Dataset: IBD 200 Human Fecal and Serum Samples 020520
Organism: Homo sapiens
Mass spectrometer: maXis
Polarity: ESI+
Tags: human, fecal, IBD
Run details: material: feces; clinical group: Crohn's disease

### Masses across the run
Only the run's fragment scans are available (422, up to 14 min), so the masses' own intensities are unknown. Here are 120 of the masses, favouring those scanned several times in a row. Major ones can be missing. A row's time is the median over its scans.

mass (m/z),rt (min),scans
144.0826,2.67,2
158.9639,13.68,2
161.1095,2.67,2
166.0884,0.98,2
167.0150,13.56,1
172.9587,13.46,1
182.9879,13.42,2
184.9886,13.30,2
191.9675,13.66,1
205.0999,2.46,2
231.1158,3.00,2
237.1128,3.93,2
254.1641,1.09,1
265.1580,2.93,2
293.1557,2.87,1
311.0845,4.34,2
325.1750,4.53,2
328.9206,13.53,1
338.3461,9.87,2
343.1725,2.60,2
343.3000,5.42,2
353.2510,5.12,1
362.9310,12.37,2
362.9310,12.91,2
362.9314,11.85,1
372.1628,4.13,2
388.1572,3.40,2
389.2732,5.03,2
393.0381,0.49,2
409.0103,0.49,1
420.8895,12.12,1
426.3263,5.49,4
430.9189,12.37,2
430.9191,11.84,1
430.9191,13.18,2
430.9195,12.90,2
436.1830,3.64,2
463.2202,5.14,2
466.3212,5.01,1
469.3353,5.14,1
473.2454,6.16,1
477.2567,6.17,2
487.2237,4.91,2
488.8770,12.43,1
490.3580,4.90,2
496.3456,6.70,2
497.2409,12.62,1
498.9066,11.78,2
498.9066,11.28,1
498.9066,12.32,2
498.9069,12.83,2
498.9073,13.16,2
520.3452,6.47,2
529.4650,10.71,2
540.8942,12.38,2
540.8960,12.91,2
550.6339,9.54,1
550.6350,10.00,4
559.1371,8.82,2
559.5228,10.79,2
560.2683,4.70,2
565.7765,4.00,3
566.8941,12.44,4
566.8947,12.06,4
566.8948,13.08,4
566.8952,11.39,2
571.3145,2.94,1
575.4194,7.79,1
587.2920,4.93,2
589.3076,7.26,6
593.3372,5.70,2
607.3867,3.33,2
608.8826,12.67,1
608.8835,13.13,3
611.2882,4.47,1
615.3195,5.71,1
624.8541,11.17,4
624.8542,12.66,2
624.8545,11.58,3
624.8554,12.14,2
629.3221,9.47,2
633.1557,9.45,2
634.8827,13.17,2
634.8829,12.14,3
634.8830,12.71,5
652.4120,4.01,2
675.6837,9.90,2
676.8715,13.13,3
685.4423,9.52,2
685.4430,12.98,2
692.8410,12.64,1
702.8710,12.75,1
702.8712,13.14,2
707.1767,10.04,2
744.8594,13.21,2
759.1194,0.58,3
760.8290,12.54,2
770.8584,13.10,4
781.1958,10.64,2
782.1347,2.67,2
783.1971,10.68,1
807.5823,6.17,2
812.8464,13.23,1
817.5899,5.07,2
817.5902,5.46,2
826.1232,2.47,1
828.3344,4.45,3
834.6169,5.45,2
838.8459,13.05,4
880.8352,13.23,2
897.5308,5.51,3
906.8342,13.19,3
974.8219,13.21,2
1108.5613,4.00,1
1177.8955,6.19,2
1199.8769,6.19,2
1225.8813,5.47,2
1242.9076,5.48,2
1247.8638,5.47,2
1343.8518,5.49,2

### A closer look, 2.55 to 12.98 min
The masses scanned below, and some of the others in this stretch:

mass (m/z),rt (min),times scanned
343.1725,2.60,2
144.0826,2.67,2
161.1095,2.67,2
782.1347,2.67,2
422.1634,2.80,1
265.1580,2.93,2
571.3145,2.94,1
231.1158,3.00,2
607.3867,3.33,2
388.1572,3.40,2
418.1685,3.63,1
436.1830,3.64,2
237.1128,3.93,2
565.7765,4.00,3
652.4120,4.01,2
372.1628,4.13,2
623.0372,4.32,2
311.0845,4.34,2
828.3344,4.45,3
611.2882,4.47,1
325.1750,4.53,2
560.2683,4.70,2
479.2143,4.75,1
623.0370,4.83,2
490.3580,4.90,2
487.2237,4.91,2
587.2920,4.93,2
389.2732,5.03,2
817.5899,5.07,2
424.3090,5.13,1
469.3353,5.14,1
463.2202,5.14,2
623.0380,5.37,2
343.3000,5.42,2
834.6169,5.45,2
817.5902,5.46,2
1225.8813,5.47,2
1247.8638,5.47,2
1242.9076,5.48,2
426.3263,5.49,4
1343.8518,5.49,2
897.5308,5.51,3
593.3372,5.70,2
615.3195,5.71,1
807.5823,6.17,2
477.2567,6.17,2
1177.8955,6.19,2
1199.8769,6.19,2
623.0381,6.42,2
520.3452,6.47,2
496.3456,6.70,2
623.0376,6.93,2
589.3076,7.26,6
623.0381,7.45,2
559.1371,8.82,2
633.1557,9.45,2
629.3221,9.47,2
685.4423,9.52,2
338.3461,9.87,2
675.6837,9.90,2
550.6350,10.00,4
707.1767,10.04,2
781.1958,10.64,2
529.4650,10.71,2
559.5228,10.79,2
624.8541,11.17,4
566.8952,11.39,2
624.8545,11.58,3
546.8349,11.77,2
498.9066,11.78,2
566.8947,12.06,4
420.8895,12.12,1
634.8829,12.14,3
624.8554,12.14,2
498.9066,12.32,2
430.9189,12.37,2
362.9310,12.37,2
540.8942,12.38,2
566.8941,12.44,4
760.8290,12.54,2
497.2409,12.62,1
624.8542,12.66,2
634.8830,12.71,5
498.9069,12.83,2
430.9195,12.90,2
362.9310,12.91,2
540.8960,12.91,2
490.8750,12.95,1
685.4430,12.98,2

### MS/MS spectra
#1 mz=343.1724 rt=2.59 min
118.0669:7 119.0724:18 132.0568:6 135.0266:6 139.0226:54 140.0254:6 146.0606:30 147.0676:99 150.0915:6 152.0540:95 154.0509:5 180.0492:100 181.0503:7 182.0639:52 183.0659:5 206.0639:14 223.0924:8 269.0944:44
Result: Likely formula C16H26N2O4S ([M+H]+, ion C16H27N2O4S+). Class: Carboxylic acids and derivatives. This scan alone may not settle the call.

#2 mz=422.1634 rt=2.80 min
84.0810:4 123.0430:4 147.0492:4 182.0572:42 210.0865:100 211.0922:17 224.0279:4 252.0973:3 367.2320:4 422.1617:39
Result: Likely formula C19H24ClN5O4 ([M+H]+, ion C19H25ClN5O4+). Class: Diazinanes.
Chance of each structure for C19H24ClN5O4 [M+H]+: O=c1n(CCCN2CCN(c3ccc(O)c(Cl)c3)CC2)nc2n1C=CC(O)C2O: 0.50; something else: 0.50

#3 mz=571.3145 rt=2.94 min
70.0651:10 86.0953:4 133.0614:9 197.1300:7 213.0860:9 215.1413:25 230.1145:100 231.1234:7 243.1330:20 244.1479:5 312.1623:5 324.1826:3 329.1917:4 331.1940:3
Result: Likely formula C25H42N6O9 ([M+H]+, ion C25H43N6O9+).
Chance of each structure for C25H42N6O9 [M+H]+: CCC(C)C(NC(=O)C(N)CCC(=O)O)C(=O)NC(C(=O)N1CCCC1C(=O)NC(CC(N)=O)C(=O)O)C(C)C: 0.12; something else: 0.88

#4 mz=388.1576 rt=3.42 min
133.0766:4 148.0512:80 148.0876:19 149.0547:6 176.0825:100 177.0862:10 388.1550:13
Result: Tentatively 4'-hydroxytrazodone, O=c1n(CCCN2CCN(c3ccc(O)c(Cl)c3)CC2)nc2ccccn12 (C19H22ClN5O2, [M+H]+). Class: Diazinanes.
Chance of each structure for C19H22ClN5O2 [M+H]+: 4'-hydroxytrazodone, O=c1n(CCCN2CCN(c3ccc(O)c(Cl)c3)CC2)nc2ccccn12: 0.63; O=c1n(CCC[N+]2([O-])CCN(c3cccc(Cl)c3)CC2)nc2ccccn12: 0.04; something else: 0.33

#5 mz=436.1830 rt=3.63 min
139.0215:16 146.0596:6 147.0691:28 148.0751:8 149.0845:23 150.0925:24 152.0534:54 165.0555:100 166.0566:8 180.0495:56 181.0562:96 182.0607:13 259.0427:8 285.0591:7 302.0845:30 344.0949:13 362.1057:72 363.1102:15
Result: Assigned product ions: 362.1057 C18H20NO5S+, 302.0845 C16H16NO3S+, 165.0555 C9H9O3+. Best ion formula, uncertain: C22H30NO6S+.

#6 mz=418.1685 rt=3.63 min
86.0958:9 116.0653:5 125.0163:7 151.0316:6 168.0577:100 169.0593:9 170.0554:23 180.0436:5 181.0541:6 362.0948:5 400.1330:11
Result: Likely CC(NC(C)(C)C)C(OC1OC(C(=O)O)C(O)C(O)C1O)c1cccc(Cl)c1 or a close isomer (C19H28ClNO7, [M+H]+). Class: Organooxygen compounds.

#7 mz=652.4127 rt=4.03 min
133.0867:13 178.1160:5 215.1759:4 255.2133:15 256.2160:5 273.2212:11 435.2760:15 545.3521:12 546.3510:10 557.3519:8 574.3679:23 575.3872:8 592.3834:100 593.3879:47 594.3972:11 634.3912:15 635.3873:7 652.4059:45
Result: Peaks explained: 592.3834 C33H54NO8+, 574.3679 C33H52NO7+, 435.2760 C25H39O6+, 255.2133 C19H27+. Likely formula C35H57NO10 ([M+H]+, ion C35H58NO10+).
Chance of each structure for C35H57NO10 [M+H]+: CC(=O)OC1CC(CO)CNC12OC1CC3C4CCC5CC(OC6OC(CO)C(O)C(O)C6O)CCC5(C)C4CCC3(C)C1C2C (in silico): 0.21; something else: 0.79

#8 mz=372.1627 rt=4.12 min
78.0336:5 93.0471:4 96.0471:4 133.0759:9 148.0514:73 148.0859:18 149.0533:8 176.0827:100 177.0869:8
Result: Assigned ions: 148.0859 C8H10N3+, 78.0336 C5H4N+. Tentatively Trazodone, O=c1n(CCCN2CCN(c3cccc(Cl)c3)CC2)nc2ccccn12 (C19H22ClN5O, [M+H]+).
Chance of each structure for C19H22ClN5O [M+H]+: Trazodone, O=c1n(CCCN2CCN(c3cccc(Cl)c3)CC2)nc2ccccn12: 0.56; O=c1n(CCCN2CCN(c3ccc(Cl)cc3)CC2)nc2ccccn12: 0.09; O=c1n(CCCN2CCN(c3ccccc3Cl)CC2)nc2ccccn12: 0.04; something else: 0.31

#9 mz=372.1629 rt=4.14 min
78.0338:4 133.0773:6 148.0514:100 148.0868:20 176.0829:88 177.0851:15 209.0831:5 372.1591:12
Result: Tentatively Trazodone, O=c1n(CCCN2CCN(c3cccc(Cl)c3)CC2)nc2ccccn12 (C19H22ClN5O, [M+H]+).
Chance of each structure for C19H22ClN5O [M+H]+: Trazodone, O=c1n(CCCN2CCN(c3cccc(Cl)c3)CC2)nc2ccccn12: 0.56; O=c1n(CCCN2CCN(c3ccc(Cl)cc3)CC2)nc2ccccn12: 0.09; O=c1n(CCCN2CCN(c3ccccc3Cl)CC2)nc2ccccn12: 0.04; something else: 0.31

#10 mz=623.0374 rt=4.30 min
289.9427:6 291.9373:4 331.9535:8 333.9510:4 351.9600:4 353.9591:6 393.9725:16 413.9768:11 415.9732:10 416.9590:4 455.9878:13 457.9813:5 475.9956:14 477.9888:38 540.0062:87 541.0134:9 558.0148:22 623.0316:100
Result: Reads as inorganic or metal-containing ion. This scan alone may not settle the call.

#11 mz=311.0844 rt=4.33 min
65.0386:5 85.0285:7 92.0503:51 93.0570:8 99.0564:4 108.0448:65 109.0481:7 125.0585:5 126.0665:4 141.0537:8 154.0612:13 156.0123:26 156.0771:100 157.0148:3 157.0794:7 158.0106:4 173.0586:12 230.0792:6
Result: Tentatively Sulfadimethoxine, COc1cc(NS(=O)(=O)c2ccc(N)cc2)nc(OC)n1 (C12H14N4O4S, [M+H]+). This scan alone may not settle the call.
Chance of each structure for C12H14N4O4S [M+H]+: Sulfadimethoxine, COc1cc(NS(=O)(=O)c2ccc(N)cc2)nc(OC)n1: 0.62; Sulfadoxine, COc1ncnc(NS(=O)(=O)c2ccc(N)cc2)c1OC: 0.06; sulphamoprine, COc1cc(OC)nc(NS(=O)(=O)c2ccc(N)cc2)n1: 0.05; something else: 0.27

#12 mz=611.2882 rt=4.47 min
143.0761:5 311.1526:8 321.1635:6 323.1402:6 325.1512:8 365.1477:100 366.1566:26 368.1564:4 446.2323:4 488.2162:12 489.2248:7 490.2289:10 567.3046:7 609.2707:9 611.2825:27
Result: Likely formula C33H40N4O6 ([M+Na]+, ion C33H40N4NaO6+). Another ion of the same compound would help confirm this.

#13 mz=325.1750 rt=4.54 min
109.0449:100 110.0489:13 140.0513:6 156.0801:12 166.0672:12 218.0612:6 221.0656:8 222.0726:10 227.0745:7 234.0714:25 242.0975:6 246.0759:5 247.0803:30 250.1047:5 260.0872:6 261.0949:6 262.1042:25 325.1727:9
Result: Assigned product ions: 262.1042 C18H13FN+, 109.0449 C7H6F+. [M+H]+ of C20H21FN2O, probably Citalopram, CN(C)CCCC1(c2ccc(F)cc2)OCc2cc(C#N)ccc21. Class: Benzene and substituted derivatives.
Chance of each structure for C20H21FN2O [M+H]+: Citalopram, CN(C)CCCC1(c2ccc(F)cc2)OCc2cc(C#N)ccc21: 0.86; something else: 0.14

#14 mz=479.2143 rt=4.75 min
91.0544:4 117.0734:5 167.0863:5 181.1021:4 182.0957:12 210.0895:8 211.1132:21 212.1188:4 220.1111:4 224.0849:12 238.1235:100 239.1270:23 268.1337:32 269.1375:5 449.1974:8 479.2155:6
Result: Likely formula C28H31ClN2O3 ([M+H]+, ion C28H32ClN2O3+). Class: Benzene and substituted derivatives. This scan alone may not settle the call.

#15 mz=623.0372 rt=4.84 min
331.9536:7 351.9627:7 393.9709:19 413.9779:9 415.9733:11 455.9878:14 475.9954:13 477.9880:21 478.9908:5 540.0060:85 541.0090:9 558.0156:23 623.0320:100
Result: Reads as inorganic or metal-containing ion. This scan alone may not settle the call.

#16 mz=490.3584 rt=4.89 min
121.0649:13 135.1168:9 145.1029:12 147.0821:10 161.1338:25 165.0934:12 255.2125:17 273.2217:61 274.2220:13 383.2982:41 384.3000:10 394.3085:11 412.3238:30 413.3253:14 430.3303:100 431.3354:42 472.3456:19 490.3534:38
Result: Likely formula C29H47NO5 ([M+H]+, ion C29H48NO5+). This scan alone may not settle the call.
Chance of each structure for C29H47NO5 [M+H]+: CC(=O)OC1CC(CO)CNC12OC1CC3C4CCC5CC(O)CCC5(C)C4CCC3(C)C1C2C (in silico): 0.14; something else: 0.86

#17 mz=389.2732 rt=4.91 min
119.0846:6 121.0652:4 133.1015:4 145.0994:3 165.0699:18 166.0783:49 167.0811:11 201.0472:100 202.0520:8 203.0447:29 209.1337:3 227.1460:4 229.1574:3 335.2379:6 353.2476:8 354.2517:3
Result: Ion formula C24H37O4+; adduct and structure open. This scan alone may not settle the call. Some main peaks are unassigned, so the spectrum may be mixed.

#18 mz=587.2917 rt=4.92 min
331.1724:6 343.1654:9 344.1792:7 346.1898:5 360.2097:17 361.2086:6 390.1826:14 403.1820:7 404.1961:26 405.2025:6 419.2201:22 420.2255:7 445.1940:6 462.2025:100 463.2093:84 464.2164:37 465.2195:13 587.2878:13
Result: Best ion formula, uncertain: C33H39N4O6+. Class: Tetrapyrroles and derivatives.
Chance of each structure for C33H38N4O6 [M+H]+: C=CC1=C(C)C(=O)NC1=CC1=NC(=Cc2[nH]c(CC3NC(=O)C(CC)=C3C)c(C)c2CCC(=O)O)C(CCC(=O)O)=C1C (in silico): 0.10; something else: 0.90

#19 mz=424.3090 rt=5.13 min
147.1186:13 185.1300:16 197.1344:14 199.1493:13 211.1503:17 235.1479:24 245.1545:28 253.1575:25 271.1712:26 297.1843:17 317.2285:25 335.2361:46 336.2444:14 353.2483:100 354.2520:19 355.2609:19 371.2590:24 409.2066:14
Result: Tentatively 7-Ketodeoxycholic acid, CC(CCC(=O)O)C1CCC2C3C(=O)CC4CC(O)CCC4(C)C3CC(O)C12C (C24H38O5, [M+NH4]+). Class: Steroids and steroid derivatives.
Chance of each structure for C24H38O5 [M+NH4]+: 7-Ketodeoxycholic acid, CC(CCC(=O)O)C1CCC2C3C(=O)CC4CC(O)CCC4(C)C3CC(O)C12C: 0.63; something else: 0.37

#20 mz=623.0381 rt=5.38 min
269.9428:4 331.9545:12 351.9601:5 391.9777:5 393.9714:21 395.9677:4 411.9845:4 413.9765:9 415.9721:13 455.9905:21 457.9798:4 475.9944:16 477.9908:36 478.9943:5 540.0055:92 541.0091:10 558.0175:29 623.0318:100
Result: Reads as inorganic or metal-containing ion. This scan alone may not settle the call.

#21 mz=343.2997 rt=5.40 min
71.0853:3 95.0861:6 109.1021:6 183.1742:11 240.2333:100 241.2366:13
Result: Best ion formula, uncertain: C19H39N2O3+. This scan alone may not settle the call.

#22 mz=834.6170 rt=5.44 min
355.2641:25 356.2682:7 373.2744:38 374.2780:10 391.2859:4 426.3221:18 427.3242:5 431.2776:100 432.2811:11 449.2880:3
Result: Best ion formula, uncertain: C48H84NO10+. Another ion of the same compound would help confirm this.

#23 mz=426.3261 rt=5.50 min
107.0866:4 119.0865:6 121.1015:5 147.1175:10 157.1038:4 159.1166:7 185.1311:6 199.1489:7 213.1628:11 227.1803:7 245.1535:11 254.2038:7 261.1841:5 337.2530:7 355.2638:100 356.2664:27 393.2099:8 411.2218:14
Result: Likely formula C24H40O5 ([M+NH4]+, ion C24H44NO5+). This scan alone may not settle the call.
Chance of each structure for C24H40O5 [M+NH4]+: Muricholic acid, CC(CCC(=O)O)C1CCC2C3C(O)C(O)C4CC(O)CCC4(C)C3CCC12C: 0.20; cholic acid, CC(CCC(=O)O)C1CCC2C3C(O)CC4CC(O)CCC4(C)C3CC(O)C12C: 0.08; 1,3,12-Trihydroxycholan-24-oic acid, CC(CCC(=O)O)C1CCC2C3CCC4CC(O)CC(O)C4(C)C3CC(O)C12C: 0.03; something else: 0.69

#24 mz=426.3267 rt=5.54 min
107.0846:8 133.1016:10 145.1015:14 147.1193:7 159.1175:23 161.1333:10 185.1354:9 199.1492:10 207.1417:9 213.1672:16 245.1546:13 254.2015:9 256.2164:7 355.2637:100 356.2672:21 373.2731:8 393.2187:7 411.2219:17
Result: Likely formula C24H40O5 ([M+NH4]+, ion C24H44NO5+). This scan alone may not settle the call.
Chance of each structure for C24H40O5 [M+NH4]+: Muricholic acid, CC(CCC(=O)O)C1CCC2C3C(O)C(O)C4CC(O)CCC4(C)C3CCC12C: 0.20; cholic acid, CC(CCC(=O)O)C1CCC2C3C(O)CC4CC(O)CCC4(C)C3CC(O)C12C: 0.08; 1,3,12-Trihydroxycholan-24-oic acid, CC(CCC(=O)O)C1CCC2C3CCC4CC(O)CC(O)C4(C)C3CC(O)C12C: 0.03; something else: 0.69

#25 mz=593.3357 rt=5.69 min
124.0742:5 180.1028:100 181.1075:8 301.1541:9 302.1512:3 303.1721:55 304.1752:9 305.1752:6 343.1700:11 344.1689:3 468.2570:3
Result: Tentatively Urobilinogen, CCC1=C(C)C(Cc2[nH]c(Cc3[nH]c(CC4NC(=O)C(C)=C4CC)c(C)c3CCC(=O)O)c(CCC(=O)O)c2C)NC1=O (C33H44N4O6, [M+H]+). Class: Tetrapyrroles and derivatives.
Chance of each structure for C33H44N4O6 [M+H]+: Urobilinogen, CCC1=C(C)C(Cc2[nH]c(Cc3[nH]c(CC4NC(=O)C(C)=C4CC)c(C)c3CCC(=O)O)c(CCC(=O)O)c2C)NC1=O: 0.64; CCC1=C(C)C(Cc2[nH]c(Cc3[nH]c(CC4NC(=O)C(CC)=C4C)c(C)c3CCC(=O)O)c(CCC(=O)O)c2C)NC1=O: 0.06; something else: 0.30

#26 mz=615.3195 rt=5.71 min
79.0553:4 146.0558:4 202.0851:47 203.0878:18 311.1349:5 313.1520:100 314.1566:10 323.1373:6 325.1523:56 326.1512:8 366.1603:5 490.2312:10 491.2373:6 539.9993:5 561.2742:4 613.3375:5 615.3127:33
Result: Elutes with scan 25, and the two masses fit one molecule, C33H44N4O6, as [M+H]+ there and [M+Na]+ here. [M+Na]+ of C33H44N4O6, probably Urobilinogen, CCC1=C(C)C(Cc2[nH]c(Cc3[nH]c(CC4NC(=O)C(C)=C4CC)c(C)c3CCC(=O)O)c(CCC(=O)O)c2C)NC1=O.
Chance of each structure for C33H44N4O6 [M+Na]+: Urobilinogen, CCC1=C(C)C(Cc2[nH]c(Cc3[nH]c(CC4NC(=O)C(C)=C4CC)c(C)c3CCC(=O)O)c(CCC(=O)O)c2C)NC1=O: 0.71; CCC1=C(C)C(Cc2[nH]c(Cc3[nH]c(CC4NC(=O)C(CC)=C4C)c(C)c3CCC(=O)O)c(CCC(=O)O)c2C)NC1=O: 0.08; something else: 0.21

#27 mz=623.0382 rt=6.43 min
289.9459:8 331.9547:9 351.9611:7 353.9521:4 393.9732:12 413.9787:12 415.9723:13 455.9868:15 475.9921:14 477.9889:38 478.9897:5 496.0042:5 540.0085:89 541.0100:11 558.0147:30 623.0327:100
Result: Reads as inorganic or metal-containing ion. This scan alone may not settle the call.

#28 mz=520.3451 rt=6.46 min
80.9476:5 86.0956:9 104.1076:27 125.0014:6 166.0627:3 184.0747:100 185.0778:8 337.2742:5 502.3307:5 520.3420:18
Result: Likely formula C26H50NO7P ([M+H]+, ion C26H51NO7P+). Class: Glycerophospholipids.

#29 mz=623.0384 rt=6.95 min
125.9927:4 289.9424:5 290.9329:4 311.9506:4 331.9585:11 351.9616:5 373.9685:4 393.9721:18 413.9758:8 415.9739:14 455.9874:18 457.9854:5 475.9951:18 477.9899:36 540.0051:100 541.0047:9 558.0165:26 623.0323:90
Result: Reads as inorganic or metal-containing ion. This scan alone may not settle the call.

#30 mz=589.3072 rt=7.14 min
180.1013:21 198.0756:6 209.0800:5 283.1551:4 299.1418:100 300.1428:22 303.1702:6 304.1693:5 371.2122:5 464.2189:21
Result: Tentatively C=CC1=C(C)C(Cc2[nH]c(Cc3[nH]c(C=C4NC(=O)C(C)=C4CC)c(C)c3CCC(=O)O)c(CCC(=O)O)c2C)NC1=O or a related isomer (C33H40N4O6, [M+H]+). Class: Tetrapyrroles and derivatives.

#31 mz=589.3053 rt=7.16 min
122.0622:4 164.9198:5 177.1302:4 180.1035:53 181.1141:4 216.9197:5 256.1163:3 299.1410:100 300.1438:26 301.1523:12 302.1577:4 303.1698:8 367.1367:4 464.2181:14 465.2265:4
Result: Tentatively C=CC1=C(C)C(Cc2[nH]c(Cc3[nH]c(C=C4NC(=O)C(C)=C4CC)c(C)c3CCC(=O)O)c(CCC(=O)O)c2C)NC1=O or a related isomer (C33H40N4O6, [M+H]+). Class: Tetrapyrroles and derivatives.

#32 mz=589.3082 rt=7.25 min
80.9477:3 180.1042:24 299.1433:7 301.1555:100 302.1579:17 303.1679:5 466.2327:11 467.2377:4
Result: Likely formula C33H40N4O6 ([M+H]+, ion C33H41N4O6+). Class: Tetrapyrroles and derivatives.

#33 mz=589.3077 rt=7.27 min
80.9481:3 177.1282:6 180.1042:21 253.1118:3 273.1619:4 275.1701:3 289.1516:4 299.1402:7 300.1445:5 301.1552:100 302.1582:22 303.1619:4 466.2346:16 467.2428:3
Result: Likely formula C33H40N4O6 ([M+H]+, ion C33H41N4O6+). Class: Tetrapyrroles and derivatives.

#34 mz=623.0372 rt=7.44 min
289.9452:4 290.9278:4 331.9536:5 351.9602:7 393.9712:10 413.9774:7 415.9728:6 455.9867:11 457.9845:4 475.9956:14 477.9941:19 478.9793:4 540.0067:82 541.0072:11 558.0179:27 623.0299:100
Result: Reads as inorganic or metal-containing ion. This scan alone may not settle the call.

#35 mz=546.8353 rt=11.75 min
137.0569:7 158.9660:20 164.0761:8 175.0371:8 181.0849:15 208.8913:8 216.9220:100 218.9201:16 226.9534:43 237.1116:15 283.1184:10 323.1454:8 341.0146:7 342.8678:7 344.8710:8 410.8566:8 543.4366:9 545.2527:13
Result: Reads as inorganic or metal-containing ion. This scan alone may not settle the call.

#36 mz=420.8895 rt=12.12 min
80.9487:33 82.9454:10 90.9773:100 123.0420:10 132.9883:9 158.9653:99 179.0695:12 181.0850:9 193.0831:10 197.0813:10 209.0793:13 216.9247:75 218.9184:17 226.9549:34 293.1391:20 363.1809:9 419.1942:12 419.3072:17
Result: Reads as inorganic or metal-containing ion.

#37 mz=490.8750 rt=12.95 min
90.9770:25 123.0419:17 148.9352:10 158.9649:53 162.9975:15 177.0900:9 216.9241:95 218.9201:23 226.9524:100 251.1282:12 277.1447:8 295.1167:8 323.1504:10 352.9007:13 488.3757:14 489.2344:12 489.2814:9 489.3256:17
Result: Reads as inorganic or metal-containing ion.

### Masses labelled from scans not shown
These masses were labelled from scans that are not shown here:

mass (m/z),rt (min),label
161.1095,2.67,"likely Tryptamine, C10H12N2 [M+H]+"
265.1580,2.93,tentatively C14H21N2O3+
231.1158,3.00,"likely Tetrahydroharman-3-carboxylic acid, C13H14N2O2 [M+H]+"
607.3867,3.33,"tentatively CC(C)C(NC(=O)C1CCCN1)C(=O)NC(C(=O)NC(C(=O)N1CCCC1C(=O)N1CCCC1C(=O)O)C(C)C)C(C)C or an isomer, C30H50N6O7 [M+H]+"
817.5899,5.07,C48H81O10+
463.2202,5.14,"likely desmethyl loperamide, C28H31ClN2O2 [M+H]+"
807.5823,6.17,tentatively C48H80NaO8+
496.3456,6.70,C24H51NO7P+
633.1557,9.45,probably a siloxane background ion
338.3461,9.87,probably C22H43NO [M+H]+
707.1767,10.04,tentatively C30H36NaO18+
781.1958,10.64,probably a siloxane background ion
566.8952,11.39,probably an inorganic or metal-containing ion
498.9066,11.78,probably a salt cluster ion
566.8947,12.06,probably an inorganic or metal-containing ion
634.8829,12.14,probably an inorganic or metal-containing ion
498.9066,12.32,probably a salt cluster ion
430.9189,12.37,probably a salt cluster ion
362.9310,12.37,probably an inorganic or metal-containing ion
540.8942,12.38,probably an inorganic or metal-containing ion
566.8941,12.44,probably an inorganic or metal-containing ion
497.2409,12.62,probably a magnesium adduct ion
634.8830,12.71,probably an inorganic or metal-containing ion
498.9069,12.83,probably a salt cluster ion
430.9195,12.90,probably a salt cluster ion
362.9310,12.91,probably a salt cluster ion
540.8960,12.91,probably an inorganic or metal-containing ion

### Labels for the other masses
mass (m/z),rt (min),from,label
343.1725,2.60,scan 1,probably C16H26N2O4S [M+H]+
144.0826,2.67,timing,probably [M+H-NH3]+ of the molecule that gives 161.1095 (likely Tryptamine)
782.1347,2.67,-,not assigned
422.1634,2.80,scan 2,probably C19H24ClN5O4 [M+H]+
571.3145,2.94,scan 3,probably C25H42N6O9 [M+H]+
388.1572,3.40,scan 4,"tentatively 4'-hydroxytrazodone, C19H22ClN5O2 [M+H]+"
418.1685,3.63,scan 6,"likely CC(NC(C)(C)C)C(OC1OC(C(=O)O)C(O)C(O)C1O)c1cccc(Cl)c1 or an isomer, C19H28ClNO7 [M+H]+"
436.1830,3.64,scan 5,tentatively C22H30NO6S+
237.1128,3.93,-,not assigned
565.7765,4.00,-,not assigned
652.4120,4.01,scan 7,probably C35H57NO10 [M+H]+
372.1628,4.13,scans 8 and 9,"tentatively Trazodone, C19H22ClN5O [M+H]+"
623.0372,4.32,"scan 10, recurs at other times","probably an inorganic or metal-containing ion (perhaps background, or a peak's tail)"
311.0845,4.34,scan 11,"tentatively Sulfadimethoxine, C12H14N4O4S [M+H]+, often an added standard"
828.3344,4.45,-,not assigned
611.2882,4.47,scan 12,probably C33H40N4O6 [M+Na]+
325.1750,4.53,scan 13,"likely Citalopram, C20H21FN2O [M+H]+"
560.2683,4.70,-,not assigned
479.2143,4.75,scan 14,probably C28H31ClN2O3 [M+H]+
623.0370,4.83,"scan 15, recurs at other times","probably an inorganic or metal-containing ion (perhaps background, or a peak's tail)"
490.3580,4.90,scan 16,probably C29H47NO5 [M+H]+
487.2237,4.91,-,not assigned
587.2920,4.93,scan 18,tentatively C33H39N4O6+
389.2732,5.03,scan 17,probably C24H37O4+ (the spectrum may be mixed)
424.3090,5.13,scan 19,"tentatively 7-Ketodeoxycholic acid, C24H38O5 [M+NH4]+"
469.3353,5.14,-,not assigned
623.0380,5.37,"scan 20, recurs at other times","probably an inorganic or metal-containing ion (perhaps background, or a peak's tail)"
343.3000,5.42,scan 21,tentatively C19H39N2O3+
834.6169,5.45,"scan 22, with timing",probably [2M+NH4]+ of the molecule that gives 426.3263 (C24H40O5)
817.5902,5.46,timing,probably [2M+H]+ of the molecule that gives 426.3263 (C24H40O5)
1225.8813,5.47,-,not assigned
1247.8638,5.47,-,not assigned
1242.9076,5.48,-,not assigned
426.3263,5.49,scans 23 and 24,probably C24H40O5 [M+NH4]+
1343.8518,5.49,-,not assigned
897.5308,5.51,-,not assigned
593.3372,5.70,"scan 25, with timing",probably [M+H]+ of the molecule that gives 615.3195 (likely Urobilinogen)
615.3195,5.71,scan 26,"likely Urobilinogen, C33H44N4O6 [M+Na]+"
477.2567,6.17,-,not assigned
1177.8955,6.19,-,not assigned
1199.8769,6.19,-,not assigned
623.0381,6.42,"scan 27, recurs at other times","probably an inorganic or metal-containing ion (perhaps background, or a peak's tail)"
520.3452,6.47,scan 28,probably C26H50NO7P [M+H]+
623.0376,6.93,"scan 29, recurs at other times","probably an inorganic or metal-containing ion (perhaps background, or a peak's tail)"
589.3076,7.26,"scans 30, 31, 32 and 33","tentatively C=CC1=C(C)C(Cc2[nH]c(Cc3[nH]c(C=C4NC(=O)C(C)=C4CC)c(C)c3CCC(=O)O)c(CCC(=O)O)c2C)NC1=O or an isomer, C33H40N4O6 [M+H]+"
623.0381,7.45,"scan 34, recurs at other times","probably an inorganic or metal-containing ion (perhaps background, or a peak's tail)"
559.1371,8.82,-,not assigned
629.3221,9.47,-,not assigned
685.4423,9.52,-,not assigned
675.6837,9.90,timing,probably [2M+H]+ of the molecule that gives 338.3461 (C22H43NO)
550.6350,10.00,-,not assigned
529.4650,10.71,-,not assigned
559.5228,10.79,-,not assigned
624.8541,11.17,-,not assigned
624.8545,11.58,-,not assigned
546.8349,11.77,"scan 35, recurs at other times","probably an inorganic or metal-containing ion (perhaps background, or a peak's tail)"
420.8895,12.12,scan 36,probably an inorganic or metal-containing ion
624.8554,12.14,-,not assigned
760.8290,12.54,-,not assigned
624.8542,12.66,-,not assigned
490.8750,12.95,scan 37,probably an inorganic or metal-containing ion
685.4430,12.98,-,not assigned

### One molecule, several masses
- At 2.67 min, 2 masses probably come from one molecule, likely Tryptamine (C10H12N2): 161.1095 [M+H]+ and 144.0826 [M+H-NH3]+.
- At 5.49 min, 3 masses probably come from one molecule, C24H40O5: 426.3263 [M+NH4]+, 817.5902 [2M+H]+ and 834.6169 [2M+NH4]+.
- At 5.71 min, 2 masses probably come from one molecule, likely Urobilinogen (C33H44N4O6): 615.3195 [M+Na]+ and 593.3372 [M+H]+.
- At 9.87 min, 2 masses probably come from one molecule, C22H43NO: 338.3461 [M+H]+ and 675.6837 [2M+H]+.